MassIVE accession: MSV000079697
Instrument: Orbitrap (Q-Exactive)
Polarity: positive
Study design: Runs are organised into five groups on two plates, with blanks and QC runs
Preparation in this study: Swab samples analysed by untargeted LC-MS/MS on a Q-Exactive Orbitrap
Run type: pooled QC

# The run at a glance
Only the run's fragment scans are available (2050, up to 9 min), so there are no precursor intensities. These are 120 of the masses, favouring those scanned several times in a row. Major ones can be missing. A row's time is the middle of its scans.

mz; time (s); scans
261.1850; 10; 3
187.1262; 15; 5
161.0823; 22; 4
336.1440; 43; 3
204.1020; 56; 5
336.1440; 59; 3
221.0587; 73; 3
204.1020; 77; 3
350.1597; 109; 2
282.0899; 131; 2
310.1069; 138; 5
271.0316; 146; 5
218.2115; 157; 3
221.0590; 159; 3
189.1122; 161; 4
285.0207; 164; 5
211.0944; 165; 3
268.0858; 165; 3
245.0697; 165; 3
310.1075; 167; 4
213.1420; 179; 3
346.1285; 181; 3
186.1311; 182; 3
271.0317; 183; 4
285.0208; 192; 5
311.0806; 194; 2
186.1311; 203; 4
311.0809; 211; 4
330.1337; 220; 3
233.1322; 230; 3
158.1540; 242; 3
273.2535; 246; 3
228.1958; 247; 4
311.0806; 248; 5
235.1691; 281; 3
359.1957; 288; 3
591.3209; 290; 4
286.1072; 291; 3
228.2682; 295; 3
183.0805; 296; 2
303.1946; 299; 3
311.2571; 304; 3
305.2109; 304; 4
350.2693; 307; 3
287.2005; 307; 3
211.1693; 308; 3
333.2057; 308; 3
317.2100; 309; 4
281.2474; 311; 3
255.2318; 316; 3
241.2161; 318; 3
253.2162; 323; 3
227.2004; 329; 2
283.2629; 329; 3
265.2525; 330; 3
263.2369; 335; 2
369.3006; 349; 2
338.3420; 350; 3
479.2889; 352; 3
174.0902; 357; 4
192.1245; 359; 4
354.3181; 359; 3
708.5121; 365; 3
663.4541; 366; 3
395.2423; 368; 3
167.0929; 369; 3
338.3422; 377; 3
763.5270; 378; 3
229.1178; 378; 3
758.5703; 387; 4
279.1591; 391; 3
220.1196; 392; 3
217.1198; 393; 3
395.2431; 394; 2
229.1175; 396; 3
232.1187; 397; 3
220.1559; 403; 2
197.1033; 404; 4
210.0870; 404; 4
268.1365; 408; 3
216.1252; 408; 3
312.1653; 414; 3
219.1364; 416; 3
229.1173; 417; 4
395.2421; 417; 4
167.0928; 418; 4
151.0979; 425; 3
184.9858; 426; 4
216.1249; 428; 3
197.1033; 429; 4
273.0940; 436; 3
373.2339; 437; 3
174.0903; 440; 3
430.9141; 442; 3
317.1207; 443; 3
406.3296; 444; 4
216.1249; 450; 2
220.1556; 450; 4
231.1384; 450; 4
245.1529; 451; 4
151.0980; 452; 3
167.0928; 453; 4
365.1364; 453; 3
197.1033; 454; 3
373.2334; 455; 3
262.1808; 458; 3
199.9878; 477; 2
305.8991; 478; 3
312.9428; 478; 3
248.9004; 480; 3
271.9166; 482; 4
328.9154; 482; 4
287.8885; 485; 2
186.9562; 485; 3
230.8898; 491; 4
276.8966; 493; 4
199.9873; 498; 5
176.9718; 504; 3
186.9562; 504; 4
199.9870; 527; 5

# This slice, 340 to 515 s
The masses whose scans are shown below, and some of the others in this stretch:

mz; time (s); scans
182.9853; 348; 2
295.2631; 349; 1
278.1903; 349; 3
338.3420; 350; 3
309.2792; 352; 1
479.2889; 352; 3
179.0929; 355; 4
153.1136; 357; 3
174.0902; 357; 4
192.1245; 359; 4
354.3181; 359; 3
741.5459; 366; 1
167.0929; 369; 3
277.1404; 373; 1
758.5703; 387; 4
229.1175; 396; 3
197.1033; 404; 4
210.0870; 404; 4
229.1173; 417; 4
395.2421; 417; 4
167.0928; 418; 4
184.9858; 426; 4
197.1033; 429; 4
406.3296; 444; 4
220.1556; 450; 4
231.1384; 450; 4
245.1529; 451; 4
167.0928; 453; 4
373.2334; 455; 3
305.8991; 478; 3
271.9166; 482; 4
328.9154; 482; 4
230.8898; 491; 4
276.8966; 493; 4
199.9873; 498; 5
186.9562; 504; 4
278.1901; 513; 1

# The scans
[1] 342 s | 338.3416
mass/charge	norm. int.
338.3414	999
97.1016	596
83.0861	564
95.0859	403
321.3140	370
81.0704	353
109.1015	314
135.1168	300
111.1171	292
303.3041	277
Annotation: The ion is C22H44NO+.
Fragment ions:
81.0704: C6H9+
83.0861: C6H11+
95.0859: C7H11+
97.1016: C7H13+
109.1015: C8H13+
111.1171: C8H15+
135.1168: C10H15+
338.3414: C22H44NO+ (precursor)

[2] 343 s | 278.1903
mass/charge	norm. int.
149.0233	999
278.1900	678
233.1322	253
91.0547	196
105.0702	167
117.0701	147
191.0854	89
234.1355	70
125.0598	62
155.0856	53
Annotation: The ion is C20H24N+.

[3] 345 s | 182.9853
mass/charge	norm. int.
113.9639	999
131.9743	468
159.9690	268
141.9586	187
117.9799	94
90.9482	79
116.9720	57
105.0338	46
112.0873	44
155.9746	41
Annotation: Reads as inorganic or metal-containing ion.

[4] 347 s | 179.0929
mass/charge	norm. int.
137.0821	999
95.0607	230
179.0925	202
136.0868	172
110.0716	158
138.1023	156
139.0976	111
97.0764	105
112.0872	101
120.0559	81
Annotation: The ion is C8H11N4O+.
Fragment ions:
95.0607: C5H7N2+ (C3H4N2O lost)
97.0764: C5H9N2+ (C3H2N2O lost)
110.0716: C5H8N3+ (C3H3NO lost)
112.0872: C5H10N3+ (C3HNO lost)
120.0559: C6H6N3+ (C2H5NO lost)
136.0868: C7H10N3+ (HNCO lost)
137.0821: C6H9N4+ (C2H2O lost)
179.0925: C8H11N4O+ (precursor)

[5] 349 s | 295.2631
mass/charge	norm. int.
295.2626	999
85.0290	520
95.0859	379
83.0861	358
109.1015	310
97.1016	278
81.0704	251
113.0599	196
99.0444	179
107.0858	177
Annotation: The ion is C19H35O2+.
Fragment ions:
81.0704: C6H9+
83.0861: C6H11+
85.0290: C4H5O2+
95.0859: C7H11+
97.1016: C7H13+
99.0444: C5H7O2+
107.0858: C8H11+
109.1015: C8H13+
113.0599: C6H9O2+
295.2626: C19H35O2+ (precursor)

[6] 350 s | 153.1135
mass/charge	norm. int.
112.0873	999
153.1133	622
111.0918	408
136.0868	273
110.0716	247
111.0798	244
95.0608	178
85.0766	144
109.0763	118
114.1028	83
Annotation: The ion is C7H13N4+.
Fragment ions:
85.0766: C4H9N2+ (C3H4N2 lost)
95.0608: C5H7N2+ (C2H6N2 lost)
109.0763: C6H9N2+ (CH4N2 lost)
110.0716: C5H8N3+ (C2H5N lost)
111.0918: C6H11N2+ (CH2N2 lost)
112.0873: C5H10N3+ (C2H3N lost)
114.1028: C5H12N3+ (C2HN lost)
136.0868: C7H10N3+ (NH3 lost)
153.1133: C7H13N4+ (precursor)

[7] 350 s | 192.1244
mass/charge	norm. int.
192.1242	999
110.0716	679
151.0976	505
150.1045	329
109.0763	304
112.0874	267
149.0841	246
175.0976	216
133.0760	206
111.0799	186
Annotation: The ion is C9H14N5+.
Fragment ions:
109.0763: C6H9N2+ (C3H5N3 lost)
110.0716: C5H8N3+ (C4H6N2 lost)
112.0874: C5H10N3+ (C4H4N2 lost)
133.0760: C8H9N2+ (CH5N3 lost)
151.0976: C7H11N4+ (C2H3N lost)
175.0976: C9H11N4+ (NH3 lost)
192.1242: C9H14N5+ (precursor)

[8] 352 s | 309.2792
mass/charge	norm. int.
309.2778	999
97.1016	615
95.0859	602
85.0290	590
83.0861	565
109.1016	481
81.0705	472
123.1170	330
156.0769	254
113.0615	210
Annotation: The ion is C20H37O2+.
Fragment ions:
81.0705: C6H9+
83.0861: C6H11+
85.0290: C4H5O2+
95.0859: C7H11+
97.1016: C7H13+
109.1016: C8H13+
123.1170: C9H15+
309.2778: C20H37O2+ (precursor)

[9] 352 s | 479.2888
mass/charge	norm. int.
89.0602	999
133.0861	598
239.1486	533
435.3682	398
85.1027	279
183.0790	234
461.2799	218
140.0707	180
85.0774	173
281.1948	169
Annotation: Tentative composition C29H39N2O4+. This scan alone may not settle the call.

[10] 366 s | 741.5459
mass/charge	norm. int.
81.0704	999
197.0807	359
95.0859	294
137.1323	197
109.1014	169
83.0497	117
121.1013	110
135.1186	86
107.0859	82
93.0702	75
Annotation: Small ions: 137.1323 C10H17+, 121.1013 C9H13+, 109.1014 C8H13+, 107.0859 C8H11+, 95.0859 C7H11+, 93.0702 C7H9+, 83.0497 C5H7O+, 81.0704 C6H9+.

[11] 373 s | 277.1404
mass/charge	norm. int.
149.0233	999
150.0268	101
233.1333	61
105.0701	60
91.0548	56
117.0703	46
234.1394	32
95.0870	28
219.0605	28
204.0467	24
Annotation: Small ions: 105.0701 C8H9+, 91.0548 C7H7+.

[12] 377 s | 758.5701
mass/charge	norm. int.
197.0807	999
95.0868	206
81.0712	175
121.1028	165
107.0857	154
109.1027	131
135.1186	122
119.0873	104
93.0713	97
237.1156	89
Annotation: Small ions: 107.0857 C8H11+.

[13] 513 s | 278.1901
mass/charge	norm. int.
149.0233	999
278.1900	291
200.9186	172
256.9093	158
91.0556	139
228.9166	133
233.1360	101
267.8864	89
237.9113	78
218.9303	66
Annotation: Tentative composition C20H24N+. Some main peaks are unassigned, so the spectrum may be mixed.

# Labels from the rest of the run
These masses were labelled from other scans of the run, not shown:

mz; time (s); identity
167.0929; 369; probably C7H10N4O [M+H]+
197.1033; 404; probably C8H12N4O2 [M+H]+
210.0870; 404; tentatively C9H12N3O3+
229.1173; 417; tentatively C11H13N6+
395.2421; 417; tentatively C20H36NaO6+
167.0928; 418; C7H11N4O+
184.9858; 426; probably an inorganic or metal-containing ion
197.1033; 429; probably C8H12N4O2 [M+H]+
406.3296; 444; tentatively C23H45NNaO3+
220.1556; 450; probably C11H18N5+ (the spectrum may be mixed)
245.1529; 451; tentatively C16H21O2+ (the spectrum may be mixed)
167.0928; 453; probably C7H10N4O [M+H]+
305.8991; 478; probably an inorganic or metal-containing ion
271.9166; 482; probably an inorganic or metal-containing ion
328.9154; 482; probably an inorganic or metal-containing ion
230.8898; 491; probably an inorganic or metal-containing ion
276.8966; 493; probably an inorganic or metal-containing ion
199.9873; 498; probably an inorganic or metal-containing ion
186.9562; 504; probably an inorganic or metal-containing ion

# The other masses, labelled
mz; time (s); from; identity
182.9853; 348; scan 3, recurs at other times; probably an inorganic or metal-containing ion (perhaps background, or a peak's tail)
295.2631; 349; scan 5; C19H35O2+
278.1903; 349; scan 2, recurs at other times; probably C20H24N+ (perhaps background, or a peak's tail)
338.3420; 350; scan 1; C22H44NO+
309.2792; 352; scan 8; C20H37O2+
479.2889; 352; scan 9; tentatively C29H39N2O4+
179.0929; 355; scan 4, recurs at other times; C8H11N4O+ (perhaps background, or a peak's tail)
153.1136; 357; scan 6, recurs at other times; C7H13N4+ (perhaps background, or a peak's tail)
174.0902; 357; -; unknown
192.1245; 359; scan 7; C9H14N5+
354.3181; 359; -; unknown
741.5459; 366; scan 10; unknown
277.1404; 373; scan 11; unknown
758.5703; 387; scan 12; unknown
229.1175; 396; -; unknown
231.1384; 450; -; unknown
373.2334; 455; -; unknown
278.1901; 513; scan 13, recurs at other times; tentatively C20H24N+ (the spectrum may be mixed) (perhaps background, or a peak's tail)